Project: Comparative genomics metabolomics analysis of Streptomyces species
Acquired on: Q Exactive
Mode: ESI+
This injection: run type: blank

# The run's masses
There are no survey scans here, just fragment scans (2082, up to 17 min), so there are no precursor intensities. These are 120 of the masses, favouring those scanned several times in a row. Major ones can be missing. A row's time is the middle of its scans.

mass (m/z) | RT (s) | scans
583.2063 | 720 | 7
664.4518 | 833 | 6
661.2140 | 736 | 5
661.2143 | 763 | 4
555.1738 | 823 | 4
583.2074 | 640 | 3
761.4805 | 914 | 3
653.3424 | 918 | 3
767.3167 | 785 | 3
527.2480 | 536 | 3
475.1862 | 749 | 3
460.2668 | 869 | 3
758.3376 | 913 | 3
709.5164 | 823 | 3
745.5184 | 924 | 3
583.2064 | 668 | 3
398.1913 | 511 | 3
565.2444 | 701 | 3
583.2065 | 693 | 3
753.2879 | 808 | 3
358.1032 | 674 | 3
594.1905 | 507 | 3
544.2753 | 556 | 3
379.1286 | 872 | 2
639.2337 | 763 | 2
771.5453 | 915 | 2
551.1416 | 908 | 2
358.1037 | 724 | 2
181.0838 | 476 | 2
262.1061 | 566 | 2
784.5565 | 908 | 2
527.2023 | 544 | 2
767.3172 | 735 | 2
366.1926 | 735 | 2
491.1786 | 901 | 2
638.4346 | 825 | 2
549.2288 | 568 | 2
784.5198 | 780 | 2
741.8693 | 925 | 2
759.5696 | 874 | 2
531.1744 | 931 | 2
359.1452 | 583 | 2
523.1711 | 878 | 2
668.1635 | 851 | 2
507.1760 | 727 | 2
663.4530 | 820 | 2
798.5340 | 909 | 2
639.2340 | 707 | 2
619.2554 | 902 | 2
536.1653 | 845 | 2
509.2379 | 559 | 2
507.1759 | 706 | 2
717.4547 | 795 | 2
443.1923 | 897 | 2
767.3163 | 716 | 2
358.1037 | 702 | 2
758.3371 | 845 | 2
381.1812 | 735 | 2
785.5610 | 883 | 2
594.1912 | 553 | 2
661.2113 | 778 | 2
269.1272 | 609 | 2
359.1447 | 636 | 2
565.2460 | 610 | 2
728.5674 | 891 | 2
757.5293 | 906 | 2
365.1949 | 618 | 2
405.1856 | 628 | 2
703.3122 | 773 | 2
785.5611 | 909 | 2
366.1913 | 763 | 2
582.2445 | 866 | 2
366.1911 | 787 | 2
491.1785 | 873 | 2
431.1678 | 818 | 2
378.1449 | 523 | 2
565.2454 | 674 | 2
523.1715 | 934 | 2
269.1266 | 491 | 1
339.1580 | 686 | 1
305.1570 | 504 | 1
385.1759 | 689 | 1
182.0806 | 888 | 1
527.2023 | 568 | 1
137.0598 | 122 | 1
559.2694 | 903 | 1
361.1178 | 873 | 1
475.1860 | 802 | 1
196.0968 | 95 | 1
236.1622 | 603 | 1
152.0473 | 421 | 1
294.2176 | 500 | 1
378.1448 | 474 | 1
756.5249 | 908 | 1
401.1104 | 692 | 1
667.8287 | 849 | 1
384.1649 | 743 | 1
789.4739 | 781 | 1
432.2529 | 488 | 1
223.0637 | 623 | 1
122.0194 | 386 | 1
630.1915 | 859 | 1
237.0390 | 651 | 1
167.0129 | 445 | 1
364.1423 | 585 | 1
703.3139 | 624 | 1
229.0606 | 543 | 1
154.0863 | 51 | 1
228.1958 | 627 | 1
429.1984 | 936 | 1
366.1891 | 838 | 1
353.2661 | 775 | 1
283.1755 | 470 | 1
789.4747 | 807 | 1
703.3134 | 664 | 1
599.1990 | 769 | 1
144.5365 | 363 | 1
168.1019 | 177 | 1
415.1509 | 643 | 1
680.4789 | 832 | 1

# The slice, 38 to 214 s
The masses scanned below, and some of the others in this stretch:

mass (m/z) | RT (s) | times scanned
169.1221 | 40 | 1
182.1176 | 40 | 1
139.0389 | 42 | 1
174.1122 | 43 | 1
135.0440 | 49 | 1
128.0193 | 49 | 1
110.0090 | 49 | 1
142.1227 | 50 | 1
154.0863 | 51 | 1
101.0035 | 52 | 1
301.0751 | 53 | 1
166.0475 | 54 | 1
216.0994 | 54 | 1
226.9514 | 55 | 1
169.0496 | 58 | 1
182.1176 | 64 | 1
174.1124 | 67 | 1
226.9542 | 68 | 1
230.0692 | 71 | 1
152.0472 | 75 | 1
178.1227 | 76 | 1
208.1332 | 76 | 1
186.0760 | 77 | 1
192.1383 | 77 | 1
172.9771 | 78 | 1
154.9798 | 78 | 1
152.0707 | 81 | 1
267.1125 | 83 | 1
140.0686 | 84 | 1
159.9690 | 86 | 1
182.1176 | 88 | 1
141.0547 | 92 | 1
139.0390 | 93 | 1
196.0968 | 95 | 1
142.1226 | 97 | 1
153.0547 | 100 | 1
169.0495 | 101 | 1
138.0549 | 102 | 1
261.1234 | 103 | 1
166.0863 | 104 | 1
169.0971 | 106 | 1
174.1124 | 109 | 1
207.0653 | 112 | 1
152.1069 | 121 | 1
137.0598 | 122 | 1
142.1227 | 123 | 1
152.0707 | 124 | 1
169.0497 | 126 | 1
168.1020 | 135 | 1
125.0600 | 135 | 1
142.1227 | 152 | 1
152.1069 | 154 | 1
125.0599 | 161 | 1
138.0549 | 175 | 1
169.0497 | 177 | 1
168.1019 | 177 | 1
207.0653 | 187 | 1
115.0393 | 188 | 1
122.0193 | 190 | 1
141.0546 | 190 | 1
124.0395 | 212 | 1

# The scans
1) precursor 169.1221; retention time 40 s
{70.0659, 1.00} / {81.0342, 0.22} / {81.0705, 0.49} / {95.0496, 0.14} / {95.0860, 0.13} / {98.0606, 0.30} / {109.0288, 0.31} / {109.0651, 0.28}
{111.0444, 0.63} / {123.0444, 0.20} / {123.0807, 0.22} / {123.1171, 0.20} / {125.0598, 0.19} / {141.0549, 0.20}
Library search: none. No formula scored well. Precursor loses CH2O2 to 123.1171, C2H6O to 123.0807. Small ions: 125.0598 C7H9O2+, 123.1171 C9H15+, 123.0807 C8H11O+, 111.0444 C6H7O2+, 109.0651 C7H9O+, 98.0606 C5H8NO+, 95.0860 C7H11+, 95.0496 C6H7O+, 81.0705 C6H9+, 81.0342 C5H5O+.

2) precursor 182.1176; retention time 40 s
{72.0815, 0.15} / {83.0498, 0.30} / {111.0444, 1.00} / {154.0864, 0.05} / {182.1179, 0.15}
Likely formula C10H15NO2 ([M+H]+, ion C10H16NO2+).
Peaks: 72.0815 = C4H10N+ | 83.0498 = C5H7O+ (C5H9NO lost) | 111.0444 = C6H7O2+ (C4H9N lost) | 154.0864 = C8H12NO2+ (C2H4 lost) | 182.1179 = C10H16NO2+ precursor
Candidates for C10H15NO2 [M+H]+, with the chance of each: 5-(1-Pyrrolidinylmethyl)-2-furanmethanol, OCc1ccc(CN2CCCC2)o1 (0.09) | [5-[(but-3-enylamino)methyl]furan-2-yl]methanol, C=CCCNCc1ccc(CO)o1 (0.09) | none of these (0.82)

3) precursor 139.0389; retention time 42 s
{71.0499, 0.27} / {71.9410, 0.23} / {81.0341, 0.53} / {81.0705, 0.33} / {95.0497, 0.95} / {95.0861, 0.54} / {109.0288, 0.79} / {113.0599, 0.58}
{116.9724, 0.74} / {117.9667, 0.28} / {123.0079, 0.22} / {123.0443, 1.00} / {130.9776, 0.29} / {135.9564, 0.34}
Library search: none. No formula scored well. Precursor loses CH2O to 109.0288, CO2 to 95.0497. Small ions: 123.0443 C7H7O2+, 109.0288 C6H5O2+, 95.0497 C6H7O+, 81.0341 C5H5O+, 71.0499 C4H7O+.

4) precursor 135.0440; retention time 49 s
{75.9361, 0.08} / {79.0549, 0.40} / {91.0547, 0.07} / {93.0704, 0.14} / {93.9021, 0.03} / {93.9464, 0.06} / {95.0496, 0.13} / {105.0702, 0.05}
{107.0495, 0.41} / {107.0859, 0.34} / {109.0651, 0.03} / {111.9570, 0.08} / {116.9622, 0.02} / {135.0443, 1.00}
The ion is C8H7O2+.
Peaks: 79.0549 = C6H7+ (C2O2 lost) | 91.0547 = C7H7+ (CO2 lost) | 107.0495 = C7H7O+ (CO lost) | 135.0443 = C8H7O2+ precursor

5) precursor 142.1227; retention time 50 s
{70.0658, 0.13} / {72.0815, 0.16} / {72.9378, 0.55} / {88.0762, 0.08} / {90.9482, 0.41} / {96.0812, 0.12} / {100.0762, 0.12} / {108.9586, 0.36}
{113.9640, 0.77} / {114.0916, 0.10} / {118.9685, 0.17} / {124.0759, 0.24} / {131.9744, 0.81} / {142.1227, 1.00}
Ion formula probably C8H16NO+. Some main peaks are unassigned, so the spectrum may be mixed.

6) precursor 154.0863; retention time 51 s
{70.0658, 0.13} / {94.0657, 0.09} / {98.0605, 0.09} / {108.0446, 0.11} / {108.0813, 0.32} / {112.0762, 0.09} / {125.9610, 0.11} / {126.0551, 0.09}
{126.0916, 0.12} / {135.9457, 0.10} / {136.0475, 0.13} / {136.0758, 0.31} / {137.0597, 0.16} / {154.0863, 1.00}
The ion is C8H12NO2+.
Peaks: 70.0658 = C4H8N+ (C4H4O2 lost) | 94.0657 = C6H8N+ (C2H4O2 lost) | 98.0605 = C5H8NO+ (C3H4O lost) | 108.0446 = C6H6NO+ (C2H6O lost) | 108.0813 = C7H10N+ (CH2O2 lost) | 112.0762 = C6H10NO+ (C2H2O lost) | 126.0551 = C6H8NO2+ (C2H4 lost) | 126.0916 = C7H12NO+ (CO lost) | 136.0758 = C8H10NO+ (H2O lost) | 137.0597 = C8H9O2+ (NH3 lost) | 154.0863 = C8H12NO2+ precursor

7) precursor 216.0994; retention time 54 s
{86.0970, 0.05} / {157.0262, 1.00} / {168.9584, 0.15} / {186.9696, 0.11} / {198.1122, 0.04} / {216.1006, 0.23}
Ion formula probably C11H15NNaO2+.
Peaks: 86.0970 = C5H12N+ | 157.0262 = C8H6NaO2+ (C3H9N lost) | 216.1006 = C11H15NNaO2+ precursor

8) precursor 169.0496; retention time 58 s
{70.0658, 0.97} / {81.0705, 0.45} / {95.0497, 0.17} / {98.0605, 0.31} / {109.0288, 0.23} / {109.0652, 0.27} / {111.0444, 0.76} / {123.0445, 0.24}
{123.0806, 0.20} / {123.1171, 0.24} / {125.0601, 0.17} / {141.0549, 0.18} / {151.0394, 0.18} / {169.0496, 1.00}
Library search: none. No formula scored well. Precursor loses H2O to 151.0394, CO to 141.0549, CH2O2 to 123.0445, C2H4O2 to 109.0288. Small ions: 141.0549 C7H9O3+, 125.0601 C7H9O2+, 123.0445 C7H7O2+, 111.0444 C6H7O2+, 109.0652 C7H9O+, 109.0288 C6H5O2+, 95.0497 C6H7O+, 81.0705 C6H9+.

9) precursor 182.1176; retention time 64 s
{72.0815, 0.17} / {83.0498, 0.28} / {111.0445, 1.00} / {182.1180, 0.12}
Likely formula C10H15NO2 ([M+H]+, ion C10H16NO2+).
Peaks: 72.0815 = C4H10N+ | 83.0498 = C5H7O+ (C5H9NO lost) | 111.0445 = C6H7O2+ (C4H9N lost) | 182.1180 = C10H16NO2+ precursor
Candidates for C10H15NO2 [M+H]+, with the chance of each: 5-(1-Pyrrolidinylmethyl)-2-furanmethanol, OCc1ccc(CN2CCCC2)o1 (0.09) | [5-[(but-3-enylamino)methyl]furan-2-yl]methanol, C=CCCNCc1ccc(CO)o1 (0.09) | none of these (0.82)

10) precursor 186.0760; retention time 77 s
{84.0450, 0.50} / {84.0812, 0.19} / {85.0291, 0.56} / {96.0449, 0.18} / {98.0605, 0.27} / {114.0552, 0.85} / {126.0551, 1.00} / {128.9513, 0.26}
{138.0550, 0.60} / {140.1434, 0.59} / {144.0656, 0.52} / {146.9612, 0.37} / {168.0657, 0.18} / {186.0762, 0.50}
The ion is C8H12NO4+.
Peaks: 84.0450 = C4H6NO+ | 84.0812 = C5H10N+ | 85.0291 = C4H5O2+ | 96.0449 = C5H6NO+ (C3H6O3 lost) | 98.0605 = C5H8NO+ (C3H4O3 lost) | 114.0552 = C5H8NO2+ (C3H4O2 lost) | 126.0551 = C6H8NO2+ (C2H4O2 lost) | 138.0550 = C7H8NO2+ (CH4O2 lost) | 144.0656 = C6H10NO3+ (C2H2O lost) | 168.0657 = C8H10NO3+ (H2O lost) | 186.0762 = C8H12NO4+ precursor

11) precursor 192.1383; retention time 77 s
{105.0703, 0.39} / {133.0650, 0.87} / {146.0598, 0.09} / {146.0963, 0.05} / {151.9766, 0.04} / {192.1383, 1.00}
The ion is C12H18NO+.
Peaks: 105.0703 = C8H9+ (C4H9NO lost) | 133.0650 = C9H9O+ (C3H9N lost) | 146.0963 = C10H12N+ (C2H6O lost) | 192.1383 = C12H18NO+ precursor
Candidates for C12H18NO [M]+, with the chance of each: (4-acetylphenyl)methyl-trimethylazanium, CC(=O)c1ccc(C[N+](C)(C)C)cc1 (0.27) | none of these (0.73)

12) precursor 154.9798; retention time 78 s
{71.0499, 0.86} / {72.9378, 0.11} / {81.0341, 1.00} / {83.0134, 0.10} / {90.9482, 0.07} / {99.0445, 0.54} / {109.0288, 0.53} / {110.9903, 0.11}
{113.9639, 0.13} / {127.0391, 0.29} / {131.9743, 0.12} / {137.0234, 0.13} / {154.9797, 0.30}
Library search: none. No formula scored well. Precursor loses CO2 to 110.9903. Small ions: 83.0134 C4H3O2+.

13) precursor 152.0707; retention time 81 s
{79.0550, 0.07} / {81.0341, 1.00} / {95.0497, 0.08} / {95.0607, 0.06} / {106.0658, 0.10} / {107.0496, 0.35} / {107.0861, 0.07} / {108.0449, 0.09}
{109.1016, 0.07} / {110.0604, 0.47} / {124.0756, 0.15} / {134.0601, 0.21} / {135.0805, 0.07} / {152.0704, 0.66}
The ion is C8H10NO2+.
Peaks: 79.0550 = C6H7+ (C2H3NO2 lost) | 81.0341 = C5H5O+ (C3H5NO lost) | 95.0497 = C6H7O+ (C2H3NO lost) | 106.0658 = C7H8N+ (CH2O2 lost) | 107.0496 = C7H7O+ (CH3NO lost) | 108.0449 = C6H6NO+ (C2H4O lost) | 110.0604 = C6H8NO+ (C2H2O lost) | 124.0756 = C7H10NO+ (CO lost) | 134.0601 = C8H8NO+ (H2O lost) | 152.0704 = C8H10NO2+ precursor

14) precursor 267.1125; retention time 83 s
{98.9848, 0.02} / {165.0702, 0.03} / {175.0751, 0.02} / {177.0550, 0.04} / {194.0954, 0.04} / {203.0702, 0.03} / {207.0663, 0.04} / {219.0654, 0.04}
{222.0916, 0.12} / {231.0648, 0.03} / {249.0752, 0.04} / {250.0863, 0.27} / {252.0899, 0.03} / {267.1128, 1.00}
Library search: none. Tentative formulas, best first: C16H15N2O2+, score 0.97. Top candidate: [M+H]+ of C16H14N2O2. If C16H15N2O2+: peaks explained: 250.0863 C16H12NO2+, 222.0916 C15H12NO+, 175.0751 C11H11O2+, 165.0702 C13H9+. Precursor loses NH3 to 250.0863, CH3NO to 222.0916.

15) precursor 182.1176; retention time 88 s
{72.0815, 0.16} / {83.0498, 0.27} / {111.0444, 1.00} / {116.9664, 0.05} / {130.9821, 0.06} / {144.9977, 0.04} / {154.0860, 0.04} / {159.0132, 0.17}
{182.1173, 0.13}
Likely formula C10H15NO2 ([M+H]+, ion C10H16NO2+).
Peaks: 72.0815 = C4H10N+ | 83.0498 = C5H7O+ (C5H9NO lost) | 111.0444 = C6H7O2+ (C4H9N lost) | 154.0860 = C8H12NO2+ (C2H4 lost) | 182.1173 = C10H16NO2+ precursor
Candidates for C10H15NO2 [M+H]+, with the chance of each: 5-(1-Pyrrolidinylmethyl)-2-furanmethanol, OCc1ccc(CN2CCCC2)o1 (0.09) | [5-[(but-3-enylamino)methyl]furan-2-yl]methanol, C=CCCNCc1ccc(CO)o1 (0.09) | none of these (0.82)

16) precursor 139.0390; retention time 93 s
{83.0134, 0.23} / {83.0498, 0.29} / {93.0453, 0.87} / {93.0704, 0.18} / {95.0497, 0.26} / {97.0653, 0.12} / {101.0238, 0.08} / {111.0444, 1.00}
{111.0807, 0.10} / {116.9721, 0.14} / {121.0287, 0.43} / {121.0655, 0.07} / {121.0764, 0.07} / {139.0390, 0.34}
The ion is C7H7O3+.
Peaks: 83.0134 = C4H3O2+ (C3H4O lost) | 83.0498 = C5H7O+ (C2O2 lost) | 95.0497 = C6H7O+ (CO2 lost) | 101.0238 = C4H5O3+ (C3H2 lost) | 111.0444 = C6H7O2+ (CO lost) | 121.0287 = C7H5O2+ (H2O lost) | 139.0390 = C7H7O3+ precursor

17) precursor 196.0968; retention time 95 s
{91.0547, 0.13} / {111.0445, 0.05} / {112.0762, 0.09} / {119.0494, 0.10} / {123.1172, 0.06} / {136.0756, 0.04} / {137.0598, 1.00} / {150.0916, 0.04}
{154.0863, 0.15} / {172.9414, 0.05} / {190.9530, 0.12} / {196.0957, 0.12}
Formula C10H13NO3, ion [M+H]+. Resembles N-Acetyldopamine (C(CNC(C)=O)c1ccc(O)c(O)c1) but not peak for peak; possibly an isomer. (Benzenoids / Phenols).
Peaks: 91.0547 = C7H7+ | 111.0445 = C6H7O2+ (C4H7NO lost) | 112.0762 = C6H10NO+ (C4H4O2 lost) | 119.0494 = C8H7O+ (C2H7NO2 lost) | 136.0756 = C8H10NO+ (C2H4O2 lost) | 137.0598 = C8H9O2+ (C2H5NO lost) | 150.0916 = C9H12NO+ (CH2O2 lost) | 154.0863 = C8H12NO2+ (C2H2O lost) | 196.0957 = C10H14NO3+ precursor

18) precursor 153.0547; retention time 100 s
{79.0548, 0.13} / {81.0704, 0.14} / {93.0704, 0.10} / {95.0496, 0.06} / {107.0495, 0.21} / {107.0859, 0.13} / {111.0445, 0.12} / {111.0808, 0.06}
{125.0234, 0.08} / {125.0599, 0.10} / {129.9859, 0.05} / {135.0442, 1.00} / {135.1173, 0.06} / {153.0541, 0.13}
The ion is C8H9O3+.
Peaks: 79.0548 = C6H7+ (C2H2O3 lost) | 81.0704 = C6H9+ (C2O3 lost) | 95.0496 = C6H7O+ (C2H2O2 lost) | 107.0495 = C7H7O+ (CH2O2 lost) | 111.0445 = C6H7O2+ (C2H2O lost) | 125.0234 = C6H5O3+ (C2H4 lost) | 125.0599 = C7H9O2+ (CO lost) | 135.0442 = C8H7O2+ (H2O lost) | 153.0541 = C8H9O3+ precursor

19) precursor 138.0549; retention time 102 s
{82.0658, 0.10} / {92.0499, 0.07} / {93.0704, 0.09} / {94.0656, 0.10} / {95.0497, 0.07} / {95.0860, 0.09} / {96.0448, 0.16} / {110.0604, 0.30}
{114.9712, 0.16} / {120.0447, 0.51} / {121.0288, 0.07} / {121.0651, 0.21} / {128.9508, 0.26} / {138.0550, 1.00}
The ion is C7H8NO2+.
Peaks: 82.0658 = C5H8N+ (C2O2 lost) | 92.0499 = C6H6N+ (CH2O2 lost) | 94.0656 = C6H8N+ (CO2 lost) | 95.0497 = C6H7O+ (HNCO lost) | 96.0448 = C5H6NO+ (C2H2O lost) | 110.0604 = C6H8NO+ (CO lost) | 120.0447 = C7H6NO+ (H2O lost) | 121.0288 = C7H5O2+ (NH3 lost) | 138.0550 = C7H8NO2+ precursor

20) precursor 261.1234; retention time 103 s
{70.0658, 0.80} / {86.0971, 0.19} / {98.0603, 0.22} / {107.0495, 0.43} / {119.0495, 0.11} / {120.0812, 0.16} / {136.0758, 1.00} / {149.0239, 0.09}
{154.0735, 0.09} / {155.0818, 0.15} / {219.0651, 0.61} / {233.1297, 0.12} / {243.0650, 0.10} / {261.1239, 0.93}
[M+H]+ of C14H16N2O3: cyclo(tyrosyl-prolyl), O=C1NC(Cc2ccc(O)cc2)C(=O)N2CCCC12, or an isomer much like it. Class: Carboxylic acids and derivatives.
Peaks: 70.0658 = C4H8N+ | 86.0971 = C5H12N+ | 98.0603 = C5H8NO+ | 107.0495 = C7H7O+ | 119.0495 = C8H7O+ | 120.0812 = C8H10N+ | 136.0758 = C8H10NO+ | 149.0239 = C8H5O3+ | 155.0818 = C7H11N2O2+ | 233.1297 = C13H17N2O2+ (CO lost) | 261.1239 = C14H17N2O3+ precursor
Candidates for C14H16N2O3 [M+H]+, with the chance of each: cyclo(tyrosyl-prolyl), O=C1NC(Cc2ccc(O)cc2)C(=O)N2CCCC12 (0.48) | none of these (0.52)

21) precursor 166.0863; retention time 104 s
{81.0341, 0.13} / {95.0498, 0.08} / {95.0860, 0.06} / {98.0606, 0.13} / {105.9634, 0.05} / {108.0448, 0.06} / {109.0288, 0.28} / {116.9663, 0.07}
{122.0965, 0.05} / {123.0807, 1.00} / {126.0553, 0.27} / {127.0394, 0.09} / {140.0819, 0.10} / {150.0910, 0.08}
The ion is C9H12NO2+.
Peaks: 81.0341 = C5H5O+ (C4H7NO lost) | 95.0498 = C6H7O+ (C3H5NO lost) | 95.0860 = C7H11+ (C2HNO2 lost) | 98.0606 = C5H8NO+ (C4H4O lost) | 108.0448 = C6H6NO+ (C3H6O lost) | 109.0288 = C6H5O2+ (C3H7N lost) | 122.0965 = C8H12N+ (CO2 lost) | 123.0807 = C8H11O+ (HNCO lost) | 126.0553 = C6H8NO2+ (C3H4 lost)

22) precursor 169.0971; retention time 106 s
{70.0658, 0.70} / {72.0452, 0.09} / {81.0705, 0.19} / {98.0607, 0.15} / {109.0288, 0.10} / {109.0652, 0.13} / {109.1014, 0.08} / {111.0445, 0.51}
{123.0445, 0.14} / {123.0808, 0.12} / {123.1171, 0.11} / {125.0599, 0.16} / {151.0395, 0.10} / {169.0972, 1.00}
The ion is C8H13N2O2+.
Peaks: 70.0658 = C4H8N+ (C4H5NO2 lost) | 72.0452 = C3H6NO+ (C5H7NO lost) | 81.0705 = C6H9+ (C2H4N2O2 lost) | 98.0607 = C5H8NO+ (C3H5NO lost) | 109.0288 = C6H5O2+ (C2H8N2 lost) | 109.0652 = C7H9O+ (CH4N2O lost) | 111.0445 = C6H7O2+ (C2H6N2 lost) | 123.0445 = C7H7O2+ (CH6N2 lost) | 125.0599 = C7H9O2+ (CH4N2 lost) | 169.0972 = C8H13N2O2+ precursor

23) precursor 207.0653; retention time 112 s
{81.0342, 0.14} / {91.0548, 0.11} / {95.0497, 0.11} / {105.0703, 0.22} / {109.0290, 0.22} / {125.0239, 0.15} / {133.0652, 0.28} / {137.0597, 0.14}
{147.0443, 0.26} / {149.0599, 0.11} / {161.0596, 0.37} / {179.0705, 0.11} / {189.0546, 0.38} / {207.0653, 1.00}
The ion is C11H11O4+.
Peaks: 81.0342 = C5H5O+ | 91.0548 = C7H7+ | 95.0497 = C6H7O+ | 105.0703 = C8H9+ | 109.0290 = C6H5O2+ (C5H6O2 lost) | 125.0239 = C6H5O3+ (C5H6O lost) | 133.0652 = C9H9O+ (C2H2O3 lost) | 137.0597 = C8H9O2+ (C3H2O2 lost) | 147.0443 = C9H7O2+ (C2H4O2 lost) | 149.0599 = C9H9O2+ (C2H2O2 lost) | 161.0596 = C10H9O2+ (CH2O2 lost) | 179.0705 = C10H11O3+ (CO lost) | 189.0546 = C11H9O3+ (H2O lost) | 207.0653 = C11H11O4+ precursor

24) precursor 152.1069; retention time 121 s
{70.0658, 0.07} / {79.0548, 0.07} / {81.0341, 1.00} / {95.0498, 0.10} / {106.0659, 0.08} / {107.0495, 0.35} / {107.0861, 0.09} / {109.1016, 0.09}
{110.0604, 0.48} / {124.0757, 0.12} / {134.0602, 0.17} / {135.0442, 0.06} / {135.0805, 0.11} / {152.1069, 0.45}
The ion is C9H14NO+.
Peaks: 70.0658 = C4H8N+ (C5H6O lost) | 79.0548 = C6H7+ (C3H7NO lost) | 81.0341 = C5H5O+ (C4H9N lost) | 95.0498 = C6H7O+ (C3H7N lost) | 106.0659 = C7H8N+ (C2H6O lost) | 107.0495 = C7H7O+ (C2H7N lost) | 107.0861 = C8H11+ (CH3NO lost) | 109.1016 = C8H13+ (HNCO lost) | 110.0604 = C6H8NO+ (C3H6 lost) | 124.0757 = C7H10NO+ (C2H4 lost) | 135.0805 = C9H11O+ (NH3 lost) | 152.1069 = C9H14NO+ precursor

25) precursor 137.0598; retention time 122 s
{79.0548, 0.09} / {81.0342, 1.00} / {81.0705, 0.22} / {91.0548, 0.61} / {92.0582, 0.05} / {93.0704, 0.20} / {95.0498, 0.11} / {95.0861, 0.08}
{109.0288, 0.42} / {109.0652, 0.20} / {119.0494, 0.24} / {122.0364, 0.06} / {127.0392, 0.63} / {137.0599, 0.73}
The ion is C8H9O2+.
Peaks: 79.0548 = C6H7+ (C2H2O2 lost) | 81.0342 = C5H5O+ (C3H4O lost) | 81.0705 = C6H9+ (C2O2 lost) | 91.0548 = C7H7+ (CH2O2 lost) | 93.0704 = C7H9+ (CO2 lost) | 95.0498 = C6H7O+ (C2H2O lost) | 109.0288 = C6H5O2+ (C2H4 lost) | 109.0652 = C7H9O+ (CO lost) | 119.0494 = C8H7O+ (H2O lost) | 137.0599 = C8H9O2+ precursor

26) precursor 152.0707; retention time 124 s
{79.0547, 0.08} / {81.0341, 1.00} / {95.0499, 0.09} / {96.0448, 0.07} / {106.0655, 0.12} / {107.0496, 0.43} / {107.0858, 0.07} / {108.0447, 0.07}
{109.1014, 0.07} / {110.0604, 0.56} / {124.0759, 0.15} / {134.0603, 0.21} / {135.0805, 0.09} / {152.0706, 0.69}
The ion is C8H10NO2+.
Peaks: 79.0547 = C6H7+ (C2H3NO2 lost) | 81.0341 = C5H5O+ (C3H5NO lost) | 95.0499 = C6H7O+ (C2H3NO lost) | 96.0448 = C5H6NO+ (C3H4O lost) | 106.0655 = C7H8N+ (CH2O2 lost) | 107.0496 = C7H7O+ (CH3NO lost) | 108.0447 = C6H6NO+ (C2H4O lost) | 110.0604 = C6H8NO+ (C2H2O lost) | 124.0759 = C7H10NO+ (CO lost) | 134.0603 = C8H8NO+ (H2O lost) | 152.0706 = C8H10NO2+ precursor

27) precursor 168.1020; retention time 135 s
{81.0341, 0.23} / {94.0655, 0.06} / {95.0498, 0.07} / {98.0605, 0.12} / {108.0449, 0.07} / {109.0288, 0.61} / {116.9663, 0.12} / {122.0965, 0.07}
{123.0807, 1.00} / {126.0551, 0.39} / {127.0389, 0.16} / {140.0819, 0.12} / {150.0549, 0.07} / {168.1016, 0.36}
Likely formula C9H13NO2 ([M+H]+, ion C9H14NO2+).
Peaks: 81.0341 = C5H5O+ (C4H9NO lost) | 94.0655 = C6H8N+ (C3H6O2 lost) | 95.0498 = C6H7O+ (C3H7NO lost) | 98.0605 = C5H8NO+ (C4H6O lost) | 108.0449 = C6H6NO+ (C3H8O lost) | 109.0288 = C6H5O2+ (C3H9N lost) | 122.0965 = C8H12N+ (CH2O2 lost) | 123.0807 = C8H11O+ (CH3NO lost) | 126.0551 = C6H8NO2+ (C3H6 lost) | 168.1016 = C9H14NO2+ precursor

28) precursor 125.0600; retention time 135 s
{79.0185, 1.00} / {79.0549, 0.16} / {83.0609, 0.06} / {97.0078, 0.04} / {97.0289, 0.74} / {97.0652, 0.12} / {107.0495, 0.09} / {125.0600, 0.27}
The ion is C7H9O2+. May be an in-source fragment.
Peaks: 79.0185 = C5H3O+ (C2H6O lost) | 79.0549 = C6H7+ (CH2O2 lost) | 97.0289 = C5H5O2+ (C2H4 lost) | 97.0652 = C6H9O+ (CO lost) | 107.0495 = C7H7O+ (H2O lost) | 125.0600 = C7H9O2+ precursor

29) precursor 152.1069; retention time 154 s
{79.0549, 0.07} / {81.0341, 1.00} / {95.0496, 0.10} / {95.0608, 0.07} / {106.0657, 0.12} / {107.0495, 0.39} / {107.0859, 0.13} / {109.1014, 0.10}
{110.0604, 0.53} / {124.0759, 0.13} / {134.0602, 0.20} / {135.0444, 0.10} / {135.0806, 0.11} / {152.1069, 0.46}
The ion is C9H14NO+.
Peaks: 79.0549 = C6H7+ (C3H7NO lost) | 81.0341 = C5H5O+ (C4H9N lost) | 95.0496 = C6H7O+ (C3H7N lost) | 106.0657 = C7H8N+ (C2H6O lost) | 107.0495 = C7H7O+ (C2H7N lost) | 107.0859 = C8H11+ (CH3NO lost) | 109.1014 = C8H13+ (HNCO lost) | 110.0604 = C6H8NO+ (C3H6 lost) | 124.0759 = C7H10NO+ (C2H4 lost) | 135.0806 = C9H11O+ (NH3 lost) | 152.1069 = C9H14NO+ precursor

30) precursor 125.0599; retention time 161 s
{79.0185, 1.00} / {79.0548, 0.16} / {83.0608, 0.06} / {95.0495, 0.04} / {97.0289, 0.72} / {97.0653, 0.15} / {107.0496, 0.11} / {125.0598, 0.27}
The ion is C7H9O2+.
Peaks: 79.0185 = C5H3O+ (C2H6O lost) | 79.0548 = C6H7+ (CH2O2 lost) | 95.0495 = C6H7O+ (CH2O lost) | 97.0289 = C5H5O2+ (C2H4 lost) | 97.0653 = C6H9O+ (CO lost) | 107.0496 = C7H7O+ (H2O lost) | 125.0598 = C7H9O2+ precursor

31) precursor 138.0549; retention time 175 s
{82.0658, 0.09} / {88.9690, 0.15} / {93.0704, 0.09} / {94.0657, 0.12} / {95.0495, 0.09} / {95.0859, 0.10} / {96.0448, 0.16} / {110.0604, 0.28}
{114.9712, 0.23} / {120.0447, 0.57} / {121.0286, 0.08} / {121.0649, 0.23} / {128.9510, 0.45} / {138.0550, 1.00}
The ion is C7H8NO2+.
Peaks: 82.0658 = C5H8N+ (C2O2 lost) | 94.0657 = C6H8N+ (CO2 lost) | 95.0495 = C6H7O+ (HNCO lost) | 96.0448 = C5H6NO+ (C2H2O lost) | 110.0604 = C6H8NO+ (CO lost) | 120.0447 = C7H6NO+ (H2O lost) | 121.0286 = C7H5O2+ (NH3 lost) | 138.0550 = C7H8NO2+ precursor

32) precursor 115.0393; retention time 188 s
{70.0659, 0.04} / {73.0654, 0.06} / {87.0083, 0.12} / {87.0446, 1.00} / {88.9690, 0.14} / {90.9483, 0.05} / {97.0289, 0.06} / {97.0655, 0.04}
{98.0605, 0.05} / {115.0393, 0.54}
The ion is C5H7O3+. May be an in-source fragment.
Peaks: 87.0083 = C3H3O3+ (C2H4 lost) | 87.0446 = C4H7O2+ (CO lost) | 97.0289 = C5H5O2+ (H2O lost) | 115.0393 = C5H7O3+ precursor

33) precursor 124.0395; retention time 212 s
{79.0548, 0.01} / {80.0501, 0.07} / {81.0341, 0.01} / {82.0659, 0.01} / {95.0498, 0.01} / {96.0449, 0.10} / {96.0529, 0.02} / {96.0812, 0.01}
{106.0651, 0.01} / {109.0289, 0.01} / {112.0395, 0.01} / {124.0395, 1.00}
The ion is C6H6NO2+. Class: Pyridines and derivatives.
Peaks: 80.0501 = C5H6N+ (CO2 lost) | 81.0341 = C5H5O+ (HNCO lost) | 96.0449 = C5H6NO+ (CO lost) | 124.0395 = C6H6NO2+ precursor

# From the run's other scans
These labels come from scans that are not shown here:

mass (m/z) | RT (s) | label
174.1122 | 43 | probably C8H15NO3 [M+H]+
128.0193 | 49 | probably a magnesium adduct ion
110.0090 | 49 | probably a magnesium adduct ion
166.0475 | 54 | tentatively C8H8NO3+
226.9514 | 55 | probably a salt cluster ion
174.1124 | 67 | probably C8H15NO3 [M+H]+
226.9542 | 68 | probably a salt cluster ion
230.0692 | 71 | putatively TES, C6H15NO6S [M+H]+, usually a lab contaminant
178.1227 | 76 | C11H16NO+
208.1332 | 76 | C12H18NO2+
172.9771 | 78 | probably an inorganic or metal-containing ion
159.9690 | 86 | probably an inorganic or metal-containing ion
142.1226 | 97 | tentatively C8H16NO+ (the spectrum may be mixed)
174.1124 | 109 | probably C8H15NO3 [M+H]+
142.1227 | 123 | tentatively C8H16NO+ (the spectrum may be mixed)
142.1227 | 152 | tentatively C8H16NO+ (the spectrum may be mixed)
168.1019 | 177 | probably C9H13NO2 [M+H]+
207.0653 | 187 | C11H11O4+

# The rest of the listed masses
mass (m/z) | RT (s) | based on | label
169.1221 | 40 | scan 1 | unknown
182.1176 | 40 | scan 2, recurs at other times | probably C10H15NO2 [M+H]+ (perhaps background, or a peak's tail)
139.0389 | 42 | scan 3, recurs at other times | unknown (perhaps background, or a peak's tail)
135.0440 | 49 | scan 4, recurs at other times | C8H7O2+ (perhaps background, or a peak's tail)
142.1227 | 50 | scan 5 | tentatively C8H16NO+ (the spectrum may be mixed)
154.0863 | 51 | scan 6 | C8H12NO2+
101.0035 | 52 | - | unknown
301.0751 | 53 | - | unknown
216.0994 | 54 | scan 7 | tentatively C11H15NNaO2+
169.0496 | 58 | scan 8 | unknown
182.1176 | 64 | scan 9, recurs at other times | probably C10H15NO2 [M+H]+ (perhaps background, or a peak's tail)
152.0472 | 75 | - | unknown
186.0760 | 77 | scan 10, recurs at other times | C8H12NO4+ (perhaps background, or a peak's tail)
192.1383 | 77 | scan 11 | C12H18NO+
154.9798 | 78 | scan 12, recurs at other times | unknown (perhaps background, or a peak's tail)
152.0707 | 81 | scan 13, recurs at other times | C8H10NO2+ (perhaps background, or a peak's tail)
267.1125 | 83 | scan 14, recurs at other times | unknown (perhaps background, or a peak's tail)
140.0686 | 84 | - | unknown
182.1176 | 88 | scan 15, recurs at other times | probably C10H15NO2 [M+H]+ (perhaps background, or a peak's tail)
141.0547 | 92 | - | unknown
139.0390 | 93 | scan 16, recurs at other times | C7H7O3+ (perhaps background, or a peak's tail)
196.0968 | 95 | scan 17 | tentatively N-Acetyldopamine or an isomer, C10H13NO3 [M+H]+
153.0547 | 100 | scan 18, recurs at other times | C8H9O3+ (perhaps background, or a peak's tail)
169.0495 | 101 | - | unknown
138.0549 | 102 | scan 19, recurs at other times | C7H8NO2+ (perhaps background, or a peak's tail)
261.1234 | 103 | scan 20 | cyclo(tyrosyl-prolyl) or an isomer, C14H16N2O3 [M+H]+
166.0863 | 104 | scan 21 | C9H12NO2+
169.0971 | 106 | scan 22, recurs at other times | C8H13N2O2+ (perhaps background, or a peak's tail)
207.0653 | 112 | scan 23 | C11H11O4+
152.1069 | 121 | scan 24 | C9H14NO+
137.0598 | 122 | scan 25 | C8H9O2+
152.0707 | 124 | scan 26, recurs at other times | C8H10NO2+ (perhaps background, or a peak's tail)
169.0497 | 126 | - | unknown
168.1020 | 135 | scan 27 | probably C9H13NO2 [M+H]+
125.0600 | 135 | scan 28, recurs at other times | C7H9O2+ (perhaps background, or a peak's tail)
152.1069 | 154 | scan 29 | C9H14NO+
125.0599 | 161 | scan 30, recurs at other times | C7H9O2+ (perhaps background, or a peak's tail)
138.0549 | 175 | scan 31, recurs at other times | C7H8NO2+ (perhaps background, or a peak's tail)
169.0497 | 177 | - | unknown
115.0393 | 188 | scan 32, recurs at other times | probably C5H7O3+ (perhaps background, or a peak's tail)
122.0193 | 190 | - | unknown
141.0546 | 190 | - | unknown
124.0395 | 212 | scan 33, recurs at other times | C6H6NO2+ (perhaps background, or a peak's tail)